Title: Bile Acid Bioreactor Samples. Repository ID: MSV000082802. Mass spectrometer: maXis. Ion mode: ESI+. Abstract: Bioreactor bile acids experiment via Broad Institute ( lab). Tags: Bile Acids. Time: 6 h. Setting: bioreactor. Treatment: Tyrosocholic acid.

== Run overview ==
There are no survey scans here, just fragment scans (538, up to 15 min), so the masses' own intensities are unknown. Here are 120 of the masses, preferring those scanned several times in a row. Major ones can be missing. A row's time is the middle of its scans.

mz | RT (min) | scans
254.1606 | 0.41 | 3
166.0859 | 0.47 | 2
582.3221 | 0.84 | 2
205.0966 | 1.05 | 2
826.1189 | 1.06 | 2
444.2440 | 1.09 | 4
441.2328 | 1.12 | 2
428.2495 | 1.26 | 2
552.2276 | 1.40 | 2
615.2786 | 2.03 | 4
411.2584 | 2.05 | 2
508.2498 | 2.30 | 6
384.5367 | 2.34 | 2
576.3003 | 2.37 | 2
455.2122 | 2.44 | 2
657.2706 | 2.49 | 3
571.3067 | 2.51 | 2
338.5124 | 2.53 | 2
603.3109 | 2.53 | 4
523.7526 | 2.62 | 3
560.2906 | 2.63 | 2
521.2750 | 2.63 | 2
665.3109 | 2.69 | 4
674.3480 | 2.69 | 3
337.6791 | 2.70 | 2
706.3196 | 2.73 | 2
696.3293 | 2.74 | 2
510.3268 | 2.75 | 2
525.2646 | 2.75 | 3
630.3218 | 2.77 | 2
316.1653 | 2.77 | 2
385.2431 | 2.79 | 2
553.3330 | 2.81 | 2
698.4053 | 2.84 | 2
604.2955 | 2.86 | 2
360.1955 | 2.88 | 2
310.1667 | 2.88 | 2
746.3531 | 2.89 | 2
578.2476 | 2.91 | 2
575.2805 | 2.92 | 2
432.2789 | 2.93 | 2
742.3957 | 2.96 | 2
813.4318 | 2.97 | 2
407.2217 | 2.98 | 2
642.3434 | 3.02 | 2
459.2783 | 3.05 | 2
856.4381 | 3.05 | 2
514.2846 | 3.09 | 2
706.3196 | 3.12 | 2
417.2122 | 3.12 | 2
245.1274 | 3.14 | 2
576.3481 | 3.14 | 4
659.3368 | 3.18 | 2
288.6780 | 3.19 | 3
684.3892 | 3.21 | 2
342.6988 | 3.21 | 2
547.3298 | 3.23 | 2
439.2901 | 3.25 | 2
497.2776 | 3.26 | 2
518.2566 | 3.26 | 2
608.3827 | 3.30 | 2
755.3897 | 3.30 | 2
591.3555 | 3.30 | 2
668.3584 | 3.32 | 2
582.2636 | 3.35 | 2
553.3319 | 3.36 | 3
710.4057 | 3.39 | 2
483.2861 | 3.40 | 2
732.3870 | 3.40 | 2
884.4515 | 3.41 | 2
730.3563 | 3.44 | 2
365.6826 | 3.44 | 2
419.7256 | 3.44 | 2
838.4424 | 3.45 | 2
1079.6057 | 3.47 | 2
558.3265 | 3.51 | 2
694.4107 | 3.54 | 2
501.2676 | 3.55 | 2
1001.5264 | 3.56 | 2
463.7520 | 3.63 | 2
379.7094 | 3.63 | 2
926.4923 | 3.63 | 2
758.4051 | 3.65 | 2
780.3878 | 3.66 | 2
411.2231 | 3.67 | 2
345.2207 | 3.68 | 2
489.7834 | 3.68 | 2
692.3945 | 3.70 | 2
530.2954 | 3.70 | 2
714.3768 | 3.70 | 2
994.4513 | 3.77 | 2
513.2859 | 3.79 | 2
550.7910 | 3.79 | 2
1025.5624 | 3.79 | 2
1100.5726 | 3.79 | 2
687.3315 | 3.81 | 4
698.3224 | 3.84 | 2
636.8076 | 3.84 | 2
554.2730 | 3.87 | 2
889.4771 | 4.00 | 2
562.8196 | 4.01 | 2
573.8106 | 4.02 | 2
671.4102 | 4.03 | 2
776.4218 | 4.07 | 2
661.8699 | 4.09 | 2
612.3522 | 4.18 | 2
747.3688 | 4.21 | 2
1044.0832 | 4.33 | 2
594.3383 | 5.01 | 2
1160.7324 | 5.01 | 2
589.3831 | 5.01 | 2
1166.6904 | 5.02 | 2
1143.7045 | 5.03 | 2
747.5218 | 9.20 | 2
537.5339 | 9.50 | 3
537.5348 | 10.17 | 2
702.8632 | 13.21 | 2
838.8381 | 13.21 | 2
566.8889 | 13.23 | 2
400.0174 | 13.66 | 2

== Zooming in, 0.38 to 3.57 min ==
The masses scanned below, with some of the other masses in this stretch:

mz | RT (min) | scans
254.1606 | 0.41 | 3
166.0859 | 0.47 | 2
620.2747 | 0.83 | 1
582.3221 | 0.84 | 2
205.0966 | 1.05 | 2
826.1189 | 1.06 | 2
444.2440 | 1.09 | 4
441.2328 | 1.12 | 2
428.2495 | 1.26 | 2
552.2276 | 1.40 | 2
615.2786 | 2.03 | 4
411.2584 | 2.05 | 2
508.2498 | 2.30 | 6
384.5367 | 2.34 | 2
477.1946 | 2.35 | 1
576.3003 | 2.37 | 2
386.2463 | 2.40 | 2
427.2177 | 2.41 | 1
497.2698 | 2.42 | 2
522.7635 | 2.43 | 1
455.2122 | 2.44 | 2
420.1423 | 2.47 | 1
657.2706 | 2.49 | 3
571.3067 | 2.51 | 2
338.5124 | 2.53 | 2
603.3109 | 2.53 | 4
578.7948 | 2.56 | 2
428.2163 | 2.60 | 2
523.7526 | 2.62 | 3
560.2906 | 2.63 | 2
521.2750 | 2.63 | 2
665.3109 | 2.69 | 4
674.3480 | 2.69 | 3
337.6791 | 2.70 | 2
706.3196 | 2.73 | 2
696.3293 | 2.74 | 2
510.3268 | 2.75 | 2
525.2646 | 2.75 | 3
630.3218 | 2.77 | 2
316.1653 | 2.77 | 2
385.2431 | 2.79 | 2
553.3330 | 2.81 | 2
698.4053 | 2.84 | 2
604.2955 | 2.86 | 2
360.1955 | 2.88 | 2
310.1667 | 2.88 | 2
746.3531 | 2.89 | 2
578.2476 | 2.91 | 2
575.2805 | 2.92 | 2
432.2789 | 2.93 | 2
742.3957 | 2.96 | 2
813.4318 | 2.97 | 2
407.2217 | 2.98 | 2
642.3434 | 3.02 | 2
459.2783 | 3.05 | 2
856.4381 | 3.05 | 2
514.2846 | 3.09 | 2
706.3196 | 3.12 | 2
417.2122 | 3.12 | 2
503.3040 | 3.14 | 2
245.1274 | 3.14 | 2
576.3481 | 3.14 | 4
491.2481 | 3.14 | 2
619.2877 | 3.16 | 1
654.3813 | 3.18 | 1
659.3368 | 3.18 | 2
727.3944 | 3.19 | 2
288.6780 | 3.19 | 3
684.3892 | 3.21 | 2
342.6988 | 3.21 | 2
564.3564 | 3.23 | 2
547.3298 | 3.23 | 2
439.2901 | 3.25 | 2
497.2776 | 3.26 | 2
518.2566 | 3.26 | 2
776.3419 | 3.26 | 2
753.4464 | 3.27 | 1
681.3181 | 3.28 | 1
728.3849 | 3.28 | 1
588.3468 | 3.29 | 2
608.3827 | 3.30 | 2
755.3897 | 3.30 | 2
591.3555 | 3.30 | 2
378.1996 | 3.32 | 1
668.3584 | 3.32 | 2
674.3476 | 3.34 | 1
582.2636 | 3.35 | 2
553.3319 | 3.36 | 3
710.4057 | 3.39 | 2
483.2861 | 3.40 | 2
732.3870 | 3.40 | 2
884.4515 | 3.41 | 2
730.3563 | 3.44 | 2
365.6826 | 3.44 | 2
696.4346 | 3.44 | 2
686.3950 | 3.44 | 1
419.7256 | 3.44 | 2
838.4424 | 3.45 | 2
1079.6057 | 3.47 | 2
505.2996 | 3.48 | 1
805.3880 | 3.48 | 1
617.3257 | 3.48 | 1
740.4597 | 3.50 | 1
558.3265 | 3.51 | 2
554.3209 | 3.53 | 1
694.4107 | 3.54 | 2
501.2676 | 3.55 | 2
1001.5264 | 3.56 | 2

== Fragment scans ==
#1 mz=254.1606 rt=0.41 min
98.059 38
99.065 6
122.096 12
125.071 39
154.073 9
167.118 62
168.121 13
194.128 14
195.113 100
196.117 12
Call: [M+H]+ of C11H19N5O2; a weak lead is Verpacamide A, NC(N)=NCCCC1NC(=O)C2CCCN2C1=O or something close to it. Confidence 0.67. Likely class: Carboxylic acids and derivatives.
Peak formulas, by exact mass:
- m/z 98.059 C5H8NO+
- m/z 122.096 C8H12N+
- m/z 125.071 C6H9N2O+
- m/z 154.073 C5H8N5O+
- m/z 167.118 C9H15N2O+ (loss of C2H5N3O)
- m/z 194.128 C10H16N3O+ (loss of CH4N2O)
- m/z 195.113 C10H15N2O2+ (loss of CH5N3)

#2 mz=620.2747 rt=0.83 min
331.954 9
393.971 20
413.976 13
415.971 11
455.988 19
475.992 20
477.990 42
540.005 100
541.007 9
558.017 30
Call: Ion formula probably C25H42N5O13+. A better scan would help confirm this. Some main peaks are unassigned, so the spectrum may be mixed.

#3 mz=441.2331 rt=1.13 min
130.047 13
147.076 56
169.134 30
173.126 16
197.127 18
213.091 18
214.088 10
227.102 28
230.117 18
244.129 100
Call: Likely formula C20H32N4O7 ([M+H]+, ion C20H33N4O7+). Confidence 0.81.
Peak formulas, by exact mass:
- m/z 147.076 C5H11N2O3+
- m/z 169.134 C9H17N2O+
- m/z 173.126 C8H17N2O2+
- m/z 197.127 C10H17N2O2+
- m/z 213.091 C14H13O2+
- m/z 214.088 C13H12NO2+
- m/z 227.102 C10H15N2O4+
- m/z 230.117 C14H16NO2+
- m/z 244.129 C10H18N3O4+

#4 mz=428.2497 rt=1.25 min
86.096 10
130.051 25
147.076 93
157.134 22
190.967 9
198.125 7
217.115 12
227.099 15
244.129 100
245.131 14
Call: Likely formula C19H33N5O6 ([M+H]+, ion C19H34N5O6+). A better scan would help confirm this. Confidence 0.93.
Ranked candidates for C19H33N5O6 [M+H]+:
- CCC(C)C(NC(=O)C(C)N)C(=O)N1CCCC1C(=O)NC(CCC(N)=O)C(=O)O (in silico) 12%
- CC(C)CC(NC(=O)C(C)N)C(=O)N1CCCC1C(=O)NC(CCC(N)=O)C(=O)O (in silico) 8%
- something else 80%
Peak formulas, by exact mass:
- m/z 86.096 C5H12N+
- m/z 130.051 C5H8NO3+
- m/z 147.076 C5H11N2O3+
- m/z 157.134 C8H17N2O+
- m/z 227.099 C5H15N4O6+
- m/z 244.129 C10H18N3O4+

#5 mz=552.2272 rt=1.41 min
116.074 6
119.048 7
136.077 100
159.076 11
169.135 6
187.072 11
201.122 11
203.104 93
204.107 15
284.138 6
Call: [M+H]+ of C24H33N5O10; a weak lead is CC(NC(=O)C(N)CC(=O)O)C(=O)NC(Cc1ccc(O)cc1)C(=O)N1CCCC1C(=O)NC(CO)C(=O)O or something close to it. Confidence 0.51. Likely class: Polypeptides.
Ranked candidates for C24H33N5O10 [M+H]+:
- CC(NC(=O)C(N)CC(=O)O)C(=O)NC(Cc1ccc(O)cc1)C(=O)N1CCCC1C(=O)NC(CO)C(=O)O 23%
- NCC(=O)NC(CCC(=O)O)C(=O)NC(Cc1ccc(O)cc1)C(=O)N1CCCC1C(=O)NC(CO)C(=O)O (in silico) 3%
- something else 74%
Peak formulas, by exact mass:
- m/z 136.077 C8H10NO+
- m/z 159.076 C6H11N2O3+
- m/z 169.135 C9H17N2O+
- m/z 187.072 C7H11N2O4+

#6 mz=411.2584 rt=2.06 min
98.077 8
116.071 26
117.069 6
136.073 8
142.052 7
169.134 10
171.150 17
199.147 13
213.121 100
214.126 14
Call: Likely CC(C)C(N)C(=O)NC(C(=O)N1CCCC1C(=O)N1CCCC1C(=O)O)C(C)C or a close isomer (C20H34N4O5, [M+H]+). Confidence 0.75.
Peak formulas, by exact mass:
- m/z 116.071 C5H10NO2+
- m/z 117.069 C9H9+
- m/z 169.134 C9H17N2O+
- m/z 171.150 C9H19N2O+
- m/z 199.147 C15H19+

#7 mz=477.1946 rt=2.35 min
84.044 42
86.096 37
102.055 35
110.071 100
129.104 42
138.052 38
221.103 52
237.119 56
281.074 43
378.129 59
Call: Likely formula C20H30N4O8 ([M+Na]+, ion C20H30N4NaO8+). Another ion of the same compound would help confirm this. Confidence 0.82.
Peak formulas, by exact mass:
- m/z 84.044 C4H6NO+
- m/z 86.096 C5H12N+
- m/z 102.055 C4H8NO2+
- m/z 110.071 C5H8N3+
- m/z 129.104 C6H13N2O+

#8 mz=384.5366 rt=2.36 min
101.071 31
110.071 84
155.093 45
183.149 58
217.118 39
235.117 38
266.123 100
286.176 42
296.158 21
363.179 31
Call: Low-mass fragments fit 101.071 C4H9N2O+. No confident formula. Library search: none.

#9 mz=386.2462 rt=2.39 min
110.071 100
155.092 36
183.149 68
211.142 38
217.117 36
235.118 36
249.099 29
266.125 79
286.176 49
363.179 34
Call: No confident formula. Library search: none.

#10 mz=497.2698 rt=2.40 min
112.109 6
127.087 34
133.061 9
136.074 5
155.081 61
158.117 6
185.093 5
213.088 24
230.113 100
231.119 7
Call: [M+H]+ of C22H36N6O7; a weak lead is CCC(C)C(NC(=O)C1CCCN1C(=O)CN)C(=O)N1CCCC1C(=O)NC(CC(N)=O)C(=O)O or something close to it. Confidence 0.52.
Peak formulas, by exact mass:
- m/z 127.087 C6H11N2O+
- m/z 133.061 C4H9N2O3+
- m/z 155.081 C7H11N2O2+
- m/z 158.117 C8H16NO2+
- m/z 185.093 C8H13N2O3+
- m/z 230.113 C9H16N3O4+

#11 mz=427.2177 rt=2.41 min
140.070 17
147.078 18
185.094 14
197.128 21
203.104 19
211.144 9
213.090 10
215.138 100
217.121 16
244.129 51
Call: Ion formula probably C19H31N4O7+. A better scan would help confirm this. Confidence 0.77.
Peak formulas, by exact mass:
- m/z 140.070 C7H10NO2+
- m/z 147.078 C5H11N2O3+
- m/z 197.128 C10H17N2O2+
- m/z 203.104 C8H15N2O4+
- m/z 211.144 C11H19N2O2+
- m/z 213.090 C14H13O2+
- m/z 215.138 C10H19N2O3+
- m/z 244.129 C10H18N3O4+

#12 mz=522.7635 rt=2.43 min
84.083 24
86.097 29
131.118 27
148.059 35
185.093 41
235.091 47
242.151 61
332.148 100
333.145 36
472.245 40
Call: Low-mass fragments fit 86.097 C5H12N+. Often a marker: 86.097 (leucine or isoleucine immonium); isomers are possible. No confident formula. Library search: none.

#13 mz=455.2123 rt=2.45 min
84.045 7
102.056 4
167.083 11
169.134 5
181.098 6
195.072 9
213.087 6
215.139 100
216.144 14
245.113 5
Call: Likely formula C20H30N4O8 ([M+H]+, ion C20H31N4O8+). Confidence 0.88.
Ranked candidates for C20H30N4O8 [M+H]+:
- CC(C)C(NC(=O)C1CCCN1C(=O)C(CCC(=O)O)NC(=O)C1CCC(=O)N1)C(=O)O (in silico) 16%
- something else 84%
Peak formulas, by exact mass:
- m/z 84.045 C4H6NO+
- m/z 102.056 C4H8NO2+
- m/z 167.083 C8H11N2O2+
- m/z 169.134 C9H17N2O+
- m/z 181.098 C9H13N2O2+
- m/z 195.072 C4H11N4O5+
- m/z 213.087 C9H13N2O4+
- m/z 215.139 C10H19N2O3+
- m/z 245.113 C10H17N2O5+

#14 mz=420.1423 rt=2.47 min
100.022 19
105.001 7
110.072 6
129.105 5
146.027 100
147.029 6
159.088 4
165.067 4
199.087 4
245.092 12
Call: Likely formula C16H25N3O8S ([M+H]+, ion C16H26N3O8S+). Confidence 0.77.
Peak formulas, by exact mass:
- m/z 100.022 C4H6NS+
- m/z 105.001 C3H5O2S+
- m/z 110.072 C5H8N3+
- m/z 146.027 C5H8NO2S+
- m/z 165.067 C8H9N2O2+
- m/z 245.092 C13H13N2O3+

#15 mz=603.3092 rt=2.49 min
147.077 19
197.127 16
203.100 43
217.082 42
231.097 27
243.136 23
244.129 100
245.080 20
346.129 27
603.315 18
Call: [M+H]+ of C29H42N6O8; a weak lead is CC(C)C(N)C(=O)N1CCCC1C(=O)NC(Cc1ccc(O)cc1)C(=O)N1CCCC1C(=O)NC(CCC(N)=O)C(=O)O or something close to it. Confidence 0.70. Likely class: Polypeptides. A better scan would help confirm this.
Peak formulas, by exact mass:
- m/z 147.077 C5H11N2O3+
- m/z 244.129 C10H18N3O4+
- m/z 346.129 C18H20NO6+
- m/z 603.315 precursor

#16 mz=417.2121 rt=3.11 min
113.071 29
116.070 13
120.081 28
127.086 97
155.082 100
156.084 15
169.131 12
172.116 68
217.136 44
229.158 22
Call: Likely formula C21H28N4O5 ([M+H]+, ion C21H29N4O5+). A better scan would help confirm this. Confidence 0.86.
Ranked candidates for C21H28N4O5 [M+H]+:
- NCC(=O)N1CCCC1C(=O)NC(Cc1ccccc1)C(=O)N1CCCC1C(=O)O (in silico) 15%
- something else 85%
Peak formulas, by exact mass:
- m/z 113.071 C5H9N2O+
- m/z 116.070 C5H10NO2+
- m/z 120.081 C8H10N+
- m/z 127.086 C6H11N2O+
- m/z 155.082 C7H11N2O2+
- m/z 217.136 C13H17N2O+
- m/z 229.158 C16H21O+

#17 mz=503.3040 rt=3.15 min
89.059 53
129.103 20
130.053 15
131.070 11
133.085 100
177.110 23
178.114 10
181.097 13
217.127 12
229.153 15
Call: Low-mass fragments fit 89.059 C4H9O2+. Often a marker: 89.059 (polyethylene glycol unit); isomers are possible. No confident formula. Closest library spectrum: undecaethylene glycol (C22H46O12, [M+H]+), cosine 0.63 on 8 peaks; too weak to name it.

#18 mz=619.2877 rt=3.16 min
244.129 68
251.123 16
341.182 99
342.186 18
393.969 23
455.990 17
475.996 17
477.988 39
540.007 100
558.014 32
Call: Likely formula C29H42N6O7S ([M+H]+, ion C29H43N6O7S+). Some main peaks are unassigned, so the spectrum may be mixed.

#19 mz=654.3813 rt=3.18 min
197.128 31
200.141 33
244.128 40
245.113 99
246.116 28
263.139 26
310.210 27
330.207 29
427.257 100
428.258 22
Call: No confident formula. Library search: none.

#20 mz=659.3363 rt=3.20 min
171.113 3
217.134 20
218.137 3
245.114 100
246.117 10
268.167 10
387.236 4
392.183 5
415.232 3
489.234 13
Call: Likely CC(NC(=O)C(N)C(C)C)C(=O)N1CCCC1C(=O)NC(Cc1ccccc1)C(=O)N1CCCC1C(=O)NC(CCC(=O)O)C(=O)O or a close isomer (C32H46N6O9, [M+H]+). Confidence 0.80.
Peak formulas, by exact mass:
- m/z 217.134 C13H17N2O+

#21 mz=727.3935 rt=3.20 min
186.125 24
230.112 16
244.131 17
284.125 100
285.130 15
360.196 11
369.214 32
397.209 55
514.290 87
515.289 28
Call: Ion formula probably C32H55N8O11+. Confidence 0.88.

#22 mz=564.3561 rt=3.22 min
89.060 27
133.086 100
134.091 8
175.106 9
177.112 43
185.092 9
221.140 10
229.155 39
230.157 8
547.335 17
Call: Likely dodecaethylene glycol, OCCOCCOCCOCCOCCOCCOCCOCCOCCOCCOCCOCCO (C24H50O13, [M+NH4]+). Confidence 0.82. Likely class: Organooxygen compounds.
Ranked candidates for C24H50O13 [M+NH4]+:
- dodecaethylene glycol, OCCOCCOCCOCCOCCOCCOCCOCCOCCOCCOCCOCCO 82%
- something else 18%
Peak formulas, by exact mass:
- m/z 89.060 C4H9O2+ from *CCOCCO
- m/z 133.086 C6H13O3+ from *CCOCCOCCO
- m/z 177.112 C8H17O4+ from *CCOCCOCCOCCO
- m/z 221.140 C10H21O5+ from *CCOCCOCCOCCOCCO
- m/z 547.335 C24H51O13+ (loss of NH3)

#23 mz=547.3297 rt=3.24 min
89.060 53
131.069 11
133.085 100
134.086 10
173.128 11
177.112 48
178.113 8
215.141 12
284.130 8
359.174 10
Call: Appears at about the same time as scan 22, and together they fit one molecule, C24H50O13, as [M+NH4]+ there and [M+H]+ here. Likely dodecaethylene glycol, OCCOCCOCCOCCOCCOCCOCCOCCOCCOCCOCCOCCO (C24H50O13, [M+H]+). Confidence 0.84.
Ranked candidates for C24H50O13 [M+H]+:
- dodecaethylene glycol, OCCOCCOCCOCCOCCOCCOCCOCCOCCOCCOCCOCCO 84%
- something else 16%
Peak formulas, by exact mass:
- m/z 89.060 C4H9O2+ from *CCOCCO
- m/z 131.069 C6H11O3+
- m/z 133.085 C6H13O3+ from *CCOCCOCCO
- m/z 177.112 C8H17O4+ from *CCOCCOCCOCCO
- m/z 215.141 C15H19O+

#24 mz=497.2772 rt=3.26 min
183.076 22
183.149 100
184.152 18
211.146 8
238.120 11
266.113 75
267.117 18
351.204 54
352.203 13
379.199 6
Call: Likely formula C23H37N5O7 ([M+H]+, ion C23H38N5O7+). The selected precursor is its M+1 isotope peak. Confidence 0.75.

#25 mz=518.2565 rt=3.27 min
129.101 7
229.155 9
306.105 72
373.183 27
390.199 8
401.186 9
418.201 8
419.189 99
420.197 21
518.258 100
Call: Likely formula C23H37N5O7 ([M+Na]+, ion C23H37N5NaO7+). A better scan would help confirm this. Confidence 0.92.
Peak formulas, by exact mass:
- m/z 129.101 C6H13N2O+
- m/z 418.201 C21H28N3O6+
- m/z 518.258 precursor

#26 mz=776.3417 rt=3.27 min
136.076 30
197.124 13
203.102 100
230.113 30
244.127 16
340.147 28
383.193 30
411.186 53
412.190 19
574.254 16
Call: Likely formula C35H49N7O13 ([M+H]+, ion C35H50N7O13+). A better scan would help confirm this. Confidence 0.84.
Peak formulas, by exact mass:
- m/z 136.076 C8H10NO+
- m/z 197.124 C5H17N4O4+

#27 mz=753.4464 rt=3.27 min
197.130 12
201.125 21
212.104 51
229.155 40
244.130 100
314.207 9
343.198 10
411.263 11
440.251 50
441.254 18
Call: Likely formula C35H60N8O10 ([M+H]+, ion C35H61N8O10+). Confidence 0.79.
Peak formulas, by exact mass:
- m/z 201.125 C9H17N2O3+
- m/z 212.104 C9H14N3O3+
- m/z 229.155 C11H21N2O3+

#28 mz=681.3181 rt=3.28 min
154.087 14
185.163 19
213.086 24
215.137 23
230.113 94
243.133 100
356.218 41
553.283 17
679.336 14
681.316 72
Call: No confident formula. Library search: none.

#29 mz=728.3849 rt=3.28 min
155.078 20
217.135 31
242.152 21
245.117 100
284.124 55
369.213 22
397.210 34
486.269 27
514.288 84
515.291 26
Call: No confident formula. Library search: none.

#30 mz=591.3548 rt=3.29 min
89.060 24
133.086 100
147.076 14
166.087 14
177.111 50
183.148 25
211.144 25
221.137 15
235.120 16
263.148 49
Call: Likely HO-PEG13-OH, OCCOCCOCCOCCOCCOCCOCCOCCOCCOCCOCCOCCOCCO (C26H54O14, [M+H]+). A better scan would help confirm this. Confidence 0.79.
Ranked candidates for C26H54O14 [M+H]+:
- HO-PEG13-OH, OCCOCCOCCOCCOCCOCCOCCOCCOCCOCCOCCOCCOCCO 79%
- something else 21%
Peak formulas, by exact mass:
- m/z 89.060 C4H9O2+ from *CCOCCO
- m/z 133.086 C6H13O3+ from *CCOCCOCCO
- m/z 177.111 C8H17O4+ from *CCOCCOCCOCCO
- m/z 221.137 C10H21O5+ from *CCOCCOCCOCCOCCO
- m/z 235.120 C10H19O6+
- m/z 263.148 C12H23O6+

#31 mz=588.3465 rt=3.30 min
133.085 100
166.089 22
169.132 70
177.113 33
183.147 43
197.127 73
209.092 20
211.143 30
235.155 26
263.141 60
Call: No confident formula. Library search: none.

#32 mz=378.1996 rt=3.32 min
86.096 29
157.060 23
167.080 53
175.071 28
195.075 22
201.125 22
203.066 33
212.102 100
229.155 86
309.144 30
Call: Probably not a sample metabolite as such: magnesium adduct ion, MgC18H30N2O5+. Confidence 0.60.

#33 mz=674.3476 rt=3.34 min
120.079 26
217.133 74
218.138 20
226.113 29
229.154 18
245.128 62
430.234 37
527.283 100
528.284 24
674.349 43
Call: [M+H]+ of C32H47N7O9; a weak lead is CC(C)C(NC(=O)C(CO)NC(=O)C(CCC(N)=O)NC(=O)C1CCCN1C(=O)C1CCCN1C(=O)C(N)Cc1ccccc1)C(=O)O or something close to it. Confidence 0.70.
Peak formulas, by exact mass:
- m/z 120.079 C8H10N+
- m/z 217.133 C13H17N2O+
- m/z 226.113 C5H16N5O5+
- m/z 229.154 C11H21N2O3+
- m/z 245.128 C14H17N2O2+
- m/z 674.349 precursor

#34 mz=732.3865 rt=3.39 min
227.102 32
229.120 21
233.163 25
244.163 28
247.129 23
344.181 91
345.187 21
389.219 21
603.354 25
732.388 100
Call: Likely formula C35H53N7O10 ([M+H]+, ion C35H54N7O10+). Confidence 0.89.
Peak formulas, by exact mass:
- m/z 244.163 C11H22N3O3+
- m/z 732.388 precursor

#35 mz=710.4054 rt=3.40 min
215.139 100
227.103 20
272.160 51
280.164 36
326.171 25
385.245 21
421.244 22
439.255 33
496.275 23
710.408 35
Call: [M+H]+ of C33H55N7O10; a weak lead is CC(C)CC(NC(=O)C(NC(=O)C1CCCN1C(=O)C(N)CCC(=O)O)C(C)C)C(=O)NCC(=O)N1CCCC1C(=O)NC(C(=O)O)C(C)C or something close to it. Confidence 0.66. Likely class: Polypeptides.
Peak formulas, by exact mass:
- m/z 215.139 C10H19N2O3+
- m/z 710.408 precursor

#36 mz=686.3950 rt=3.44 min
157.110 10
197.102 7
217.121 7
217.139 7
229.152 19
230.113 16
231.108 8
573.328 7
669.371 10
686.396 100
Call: [M+H]+ of C33H51N9O7; a weak lead is CCC(C)C(NC(=O)C1CCCN1C(=O)C(Cc1ccccc1)NC(=O)C1CCCN1C(=O)CNC(=O)C(N)CCCNC(=N)N)C(=O)O or something close to it. Confidence 0.64. Likely class: Polypeptides. A better scan would help confirm this.
Peak formulas, by exact mass:
- m/z 217.139 C7H17N6O2+
- m/z 669.371 C33H49N8O7+ (loss of NH3)
- m/z 686.396 precursor

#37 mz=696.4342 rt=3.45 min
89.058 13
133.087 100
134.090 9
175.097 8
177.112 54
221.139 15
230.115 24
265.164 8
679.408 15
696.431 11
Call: Likely HO-PEG15-OH, OCCOCCOCCOCCOCCOCCOCCOCCOCCOCCOCCOCCOCCOCCOCCO (C30H62O16, [M+NH4]+). Confidence 0.70. Likely class: Organooxygen compounds.
Ranked candidates for C30H62O16 [M+NH4]+:
- HO-PEG15-OH, OCCOCCOCCOCCOCCOCCOCCOCCOCCOCCOCCOCCOCCOCCOCCO 70%
- something else 30%
Peak formulas, by exact mass:
- m/z 89.058 C4H9O2+ from *CCOCCO
- m/z 133.087 C6H13O3+ from *CCOCCOCCO
- m/z 175.097 C8H15O4+
- m/z 177.112 C8H17O4+ from *CCOCCOCCOCCO
- m/z 221.139 C10H21O5+ from *CCOCCOCCOCCOCCO
- m/z 265.164 C12H25O6+ from *CCOCCOCCOCCOCCOCCO
- m/z 679.408 C30H63O16+ (loss of NH3)
- m/z 696.431 precursor

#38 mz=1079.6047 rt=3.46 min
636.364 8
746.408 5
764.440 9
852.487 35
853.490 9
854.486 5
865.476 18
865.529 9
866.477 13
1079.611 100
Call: Ion formula probably C49H83N12O15+. A better scan would help confirm this. Confidence 0.79.

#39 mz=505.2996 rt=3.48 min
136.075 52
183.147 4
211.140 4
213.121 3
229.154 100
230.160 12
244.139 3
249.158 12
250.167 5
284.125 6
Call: [M+H]+ of C26H40N4O6; a weak lead is CCC(C)C(NC(=O)C1CCCN1C(=O)C(NC(=O)C(N)Cc1ccc(O)cc1)C(C)CC)C(=O)O or something close to it. Confidence 0.52.
Ranked candidates for C26H40N4O6 [M+H]+:
- CCC(C)C(NC(=O)C1CCCN1C(=O)C(NC(=O)C(N)Cc1ccc(O)cc1)C(C)CC)C(=O)O 38%
- CCC(C)C(NC(=O)C1CCCN1C(=O)C(CC(C)C)NC(=O)C(N)Cc1ccc(O)cc1)C(=O)O (in silico) 3%
- CCC(C)C(NC(=O)C(N)Cc1ccc(O)cc1)C(=O)N1CCCC1C(=O)NC(CC(C)C)C(=O)O (in silico) 3%
- something else 56%
Peak formulas, by exact mass:
- m/z 136.075 C8H10NO+
- m/z 183.147 C10H19N2O+
- m/z 229.154 C11H21N2O3+
- m/z 250.167 C11H24NO5+

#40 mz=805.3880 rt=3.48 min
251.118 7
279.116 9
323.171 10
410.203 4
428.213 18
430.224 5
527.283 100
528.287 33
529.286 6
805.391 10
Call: Likely formula C37H56N8O10S ([M+H]+, ion C37H57N8O10S+). Confidence 0.83.
Ranked candidates for C37H56N8O10S [M+H]+:
- CSCCC(N)C(=O)NC(Cc1ccccc1)C(=O)N1CCCC1C(=O)N1CCCC1C(=O)NC(CCC(N)=O)C(=O)NC(CO)C(=O)NC(C(=O)O)C(C)C (in silico) 21%
- something else 79%

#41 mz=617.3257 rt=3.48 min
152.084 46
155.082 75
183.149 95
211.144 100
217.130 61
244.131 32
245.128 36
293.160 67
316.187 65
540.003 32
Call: Ion formula probably C30H45N6O8+. Confidence 0.52.
Peak formulas, by exact mass:
- m/z 155.082 C7H11N2O2+
- m/z 183.149 C10H19N2O+
- m/z 211.144 C11H19N2O2+
- m/z 217.130 C8H17N4O3+
- m/z 245.128 C14H17N2O2+

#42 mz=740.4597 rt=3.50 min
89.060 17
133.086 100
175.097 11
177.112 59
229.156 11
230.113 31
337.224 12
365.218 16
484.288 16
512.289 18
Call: [M+NH4]+ of C32H66O17; best candidate, uncertain: HO-PEG16-OH, OCCOCCOCCOCCOCCOCCOCCOCCOCCOCCOCCOCCOCCOCCOCCOCCO. Confidence 0.63.
Ranked candidates for C32H66O17 [M+NH4]+:
- HO-PEG16-OH, OCCOCCOCCOCCOCCOCCOCCOCCOCCOCCOCCOCCOCCOCCOCCOCCO 63%
- something else 37%
Peak formulas, by exact mass:
- m/z 89.060 C4H9O2+
- m/z 133.086 C6H13O3+
- m/z 175.097 C8H15O4+
- m/z 177.112 C8H17O4+
- m/z 337.224 C16H33O7+
- m/z 365.218 C17H33O8+

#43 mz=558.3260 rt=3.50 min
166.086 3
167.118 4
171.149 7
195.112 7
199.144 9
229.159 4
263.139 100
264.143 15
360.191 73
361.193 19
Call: Likely CC(C)C(N)C(=O)NC(C(=O)N1CCCC1C(=O)N1CCCC1C(=O)NC(Cc1ccccc1)C(=O)O)C(C)C or a close isomer (C29H43N5O6, [M+H]+). Confidence 0.77.
Peak formulas, by exact mass:
- m/z 171.149 C9H19N2O+
- m/z 195.112 C10H15N2O2+
- m/z 199.144 C10H19N2O2+
- m/z 263.139 C14H19N2O3+

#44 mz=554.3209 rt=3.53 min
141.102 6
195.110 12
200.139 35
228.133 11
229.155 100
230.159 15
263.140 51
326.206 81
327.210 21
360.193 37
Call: Ion formula probably C26H44N5O8+. Confidence 0.54.
Peak formulas, by exact mass:
- m/z 141.102 C7H13N2O+
- m/z 200.139 C9H18N3O2+
- m/z 229.155 C11H21N2O3+

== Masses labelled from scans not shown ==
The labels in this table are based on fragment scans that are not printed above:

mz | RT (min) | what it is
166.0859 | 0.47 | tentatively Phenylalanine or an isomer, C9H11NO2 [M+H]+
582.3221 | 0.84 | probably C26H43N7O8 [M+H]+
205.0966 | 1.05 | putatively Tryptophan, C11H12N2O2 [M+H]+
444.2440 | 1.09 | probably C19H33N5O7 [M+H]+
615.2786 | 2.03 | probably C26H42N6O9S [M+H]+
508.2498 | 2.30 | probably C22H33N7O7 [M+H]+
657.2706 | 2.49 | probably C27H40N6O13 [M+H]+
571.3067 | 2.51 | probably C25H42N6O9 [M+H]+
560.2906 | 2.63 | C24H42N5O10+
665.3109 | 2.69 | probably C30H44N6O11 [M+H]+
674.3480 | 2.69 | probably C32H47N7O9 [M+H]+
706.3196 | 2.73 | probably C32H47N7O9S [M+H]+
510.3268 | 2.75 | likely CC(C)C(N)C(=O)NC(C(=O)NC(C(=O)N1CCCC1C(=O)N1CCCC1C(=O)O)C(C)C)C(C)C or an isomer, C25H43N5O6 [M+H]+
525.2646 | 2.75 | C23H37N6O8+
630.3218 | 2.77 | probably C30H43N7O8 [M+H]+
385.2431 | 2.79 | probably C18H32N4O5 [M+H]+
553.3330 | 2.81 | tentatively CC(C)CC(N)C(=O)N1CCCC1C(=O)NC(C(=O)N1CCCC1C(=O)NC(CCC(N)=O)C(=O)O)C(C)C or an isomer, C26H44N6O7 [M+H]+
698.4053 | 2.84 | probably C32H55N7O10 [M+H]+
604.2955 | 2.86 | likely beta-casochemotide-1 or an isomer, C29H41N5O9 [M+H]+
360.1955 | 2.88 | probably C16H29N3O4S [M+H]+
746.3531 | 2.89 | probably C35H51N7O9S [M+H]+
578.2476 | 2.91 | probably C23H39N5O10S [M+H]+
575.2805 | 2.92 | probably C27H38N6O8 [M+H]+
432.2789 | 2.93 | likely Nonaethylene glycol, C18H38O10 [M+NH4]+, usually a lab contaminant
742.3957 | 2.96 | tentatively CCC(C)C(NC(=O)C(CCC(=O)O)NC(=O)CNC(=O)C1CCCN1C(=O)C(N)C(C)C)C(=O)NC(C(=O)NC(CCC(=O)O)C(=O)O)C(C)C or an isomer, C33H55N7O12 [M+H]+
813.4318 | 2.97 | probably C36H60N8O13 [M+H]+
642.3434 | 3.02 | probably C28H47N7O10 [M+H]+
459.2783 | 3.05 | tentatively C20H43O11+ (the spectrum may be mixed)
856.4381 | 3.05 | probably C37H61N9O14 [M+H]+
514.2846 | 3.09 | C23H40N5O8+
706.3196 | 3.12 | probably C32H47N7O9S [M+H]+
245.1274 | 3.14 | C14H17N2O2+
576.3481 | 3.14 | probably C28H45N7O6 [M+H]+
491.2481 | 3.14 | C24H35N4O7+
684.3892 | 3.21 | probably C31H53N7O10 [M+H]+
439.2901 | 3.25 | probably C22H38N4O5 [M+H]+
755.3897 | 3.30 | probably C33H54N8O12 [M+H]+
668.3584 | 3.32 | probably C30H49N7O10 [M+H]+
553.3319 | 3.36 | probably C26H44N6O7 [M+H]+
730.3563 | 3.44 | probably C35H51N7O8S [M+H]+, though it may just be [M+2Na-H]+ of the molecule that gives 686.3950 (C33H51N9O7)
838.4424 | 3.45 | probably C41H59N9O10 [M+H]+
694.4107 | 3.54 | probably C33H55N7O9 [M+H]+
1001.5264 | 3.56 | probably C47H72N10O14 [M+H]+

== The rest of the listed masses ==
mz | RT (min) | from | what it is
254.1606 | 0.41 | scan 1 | tentatively Verpacamide A or an isomer, C11H19N5O2 [M+H]+
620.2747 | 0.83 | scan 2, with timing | tentatively C25H42N5O13+ (the spectrum may be mixed), though it may just be [M+K]+ of the molecule that gives 582.3221 (C26H43N7O8)
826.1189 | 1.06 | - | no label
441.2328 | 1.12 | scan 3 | probably C20H32N4O7 [M+H]+
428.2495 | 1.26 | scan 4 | probably C19H33N5O6 [M+H]+
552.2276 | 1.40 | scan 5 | tentatively CC(NC(=O)C(N)CC(=O)O)C(=O)NC(Cc1ccc(O)cc1)C(=O)N1CCCC1C(=O)NC(CO)C(=O)O or an isomer, C24H33N5O10 [M+H]+
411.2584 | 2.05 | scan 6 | likely CC(C)C(N)C(=O)NC(C(=O)N1CCCC1C(=O)N1CCCC1C(=O)O)C(C)C or an isomer, C20H34N4O5 [M+H]+
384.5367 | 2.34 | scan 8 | no label
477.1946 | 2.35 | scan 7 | probably C20H30N4O8 [M+Na]+
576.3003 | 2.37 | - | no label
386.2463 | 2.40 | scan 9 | no label
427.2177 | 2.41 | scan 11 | tentatively C19H31N4O7+
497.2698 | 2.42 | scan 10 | tentatively CCC(C)C(NC(=O)C1CCCN1C(=O)CN)C(=O)N1CCCC1C(=O)NC(CC(N)=O)C(=O)O or an isomer, C22H36N6O7 [M+H]+
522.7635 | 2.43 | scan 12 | no label
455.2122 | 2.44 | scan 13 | probably C20H30N4O8 [M+H]+
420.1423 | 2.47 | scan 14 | probably C16H25N3O8S [M+H]+
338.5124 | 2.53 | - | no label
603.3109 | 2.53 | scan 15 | tentatively CC(C)C(N)C(=O)N1CCCC1C(=O)NC(Cc1ccc(O)cc1)C(=O)N1CCCC1C(=O)NC(CCC(N)=O)C(=O)O or an isomer, C29H42N6O8 [M+H]+
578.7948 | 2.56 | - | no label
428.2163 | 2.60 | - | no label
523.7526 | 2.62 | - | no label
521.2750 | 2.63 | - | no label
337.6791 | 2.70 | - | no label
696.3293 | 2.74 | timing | probably [M+Na]+ of the molecule that gives 674.3480 (C32H47N7O9)
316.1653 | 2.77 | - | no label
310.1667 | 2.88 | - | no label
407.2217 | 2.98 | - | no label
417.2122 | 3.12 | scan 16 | probably C21H28N4O5 [M+H]+
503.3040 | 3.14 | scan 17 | no label
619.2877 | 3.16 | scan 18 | probably C29H42N6O7S [M+H]+ (the spectrum may be mixed)
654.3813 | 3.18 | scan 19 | no label
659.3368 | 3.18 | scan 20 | likely CC(NC(=O)C(N)C(C)C)C(=O)N1CCCC1C(=O)NC(Cc1ccccc1)C(=O)N1CCCC1C(=O)NC(CCC(=O)O)C(=O)O or an isomer, C32H46N6O9 [M+H]+
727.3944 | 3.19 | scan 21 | tentatively C32H55N8O11+
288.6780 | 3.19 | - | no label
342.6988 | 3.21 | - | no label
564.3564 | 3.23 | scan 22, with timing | probably [M+NH4]+ of the molecule that gives 547.3298 (likely dodecaethylene glycol), usually a lab contaminant
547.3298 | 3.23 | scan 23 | likely dodecaethylene glycol, C24H50O13 [M+H]+, usually a lab contaminant
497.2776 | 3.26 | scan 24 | perhaps an isotope peak of C23H38N5O7+
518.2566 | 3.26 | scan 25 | probably C23H37N5O7 [M+Na]+
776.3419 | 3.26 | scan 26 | probably C35H49N7O13 [M+H]+
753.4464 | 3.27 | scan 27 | probably C35H60N8O10 [M+H]+
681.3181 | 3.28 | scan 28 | no label
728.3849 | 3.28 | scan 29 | no label
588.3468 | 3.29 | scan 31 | no label
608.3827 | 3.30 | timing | probably [M+NH4]+ of the molecule that gives 591.3555 (likely HO-PEG13-OH), usually a lab contaminant
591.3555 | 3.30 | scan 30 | likely HO-PEG13-OH, C26H54O14 [M+H]+, usually a lab contaminant
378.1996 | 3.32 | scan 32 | probably a magnesium adduct ion
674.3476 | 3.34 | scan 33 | tentatively CC(C)C(NC(=O)C(CO)NC(=O)C(CCC(N)=O)NC(=O)C1CCCN1C(=O)C1CCCN1C(=O)C(N)Cc1ccccc1)C(=O)O or an isomer, C32H47N7O9 [M+H]+
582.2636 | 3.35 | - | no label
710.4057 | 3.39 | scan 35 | tentatively CC(C)CC(NC(=O)C(NC(=O)C1CCCN1C(=O)C(N)CCC(=O)O)C(C)C)C(=O)NCC(=O)N1CCCC1C(=O)NC(C(=O)O)C(C)C or an isomer, C33H55N7O10 [M+H]+
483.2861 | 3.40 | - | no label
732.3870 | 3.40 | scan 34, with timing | probably C35H53N7O10 [M+H]+, though it may just be [M+Na]+ of the molecule that gives 710.4057 (C33H55N7O10)
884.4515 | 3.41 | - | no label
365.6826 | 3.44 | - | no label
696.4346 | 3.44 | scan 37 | likely HO-PEG15-OH, C30H62O16 [M+NH4]+, usually a lab contaminant
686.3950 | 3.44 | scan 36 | tentatively CCC(C)C(NC(=O)C1CCCN1C(=O)C(Cc1ccccc1)NC(=O)C1CCCN1C(=O)CNC(=O)C(N)CCCNC(=N)N)C(=O)O or an isomer, C33H51N9O7 [M+H]+
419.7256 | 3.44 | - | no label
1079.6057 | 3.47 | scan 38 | tentatively C49H83N12O15+
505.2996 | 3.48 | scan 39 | tentatively CCC(C)C(NC(=O)C1CCCN1C(=O)C(NC(=O)C(N)Cc1ccc(O)cc1)C(C)CC)C(=O)O or an isomer, C26H40N4O6 [M+H]+
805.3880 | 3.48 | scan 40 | probably C37H56N8O10S [M+H]+
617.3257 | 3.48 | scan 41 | tentatively C30H45N6O8+
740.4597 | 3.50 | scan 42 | tentatively HO-PEG16-OH, C32H66O17 [M+NH4]+, usually a lab contaminant
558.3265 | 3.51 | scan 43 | likely CC(C)C(N)C(=O)NC(C(=O)N1CCCC1C(=O)N1CCCC1C(=O)NC(Cc1ccccc1)C(=O)O)C(C)C or an isomer, C29H43N5O6 [M+H]+
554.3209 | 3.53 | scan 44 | tentatively C26H44N5O8+
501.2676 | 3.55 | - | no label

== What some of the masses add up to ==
- At 2.69 min, 2 masses probably come from one molecule, C32H47N7O9: 674.3480 [M+H]+ and 696.3293 [M+Na]+.
- At 3.23 min, 2 masses probably come from one molecule, likely dodecaethylene glycol (C24H50O13), usually a lab contaminant: 547.3298 [M+H]+ and 564.3564 [M+NH4]+.
- At 3.30 min, 2 masses probably come from one molecule, likely HO-PEG13-OH (C26H54O14), usually a lab contaminant: 591.3555 [M+H]+ and 608.3827 [M+NH4]+.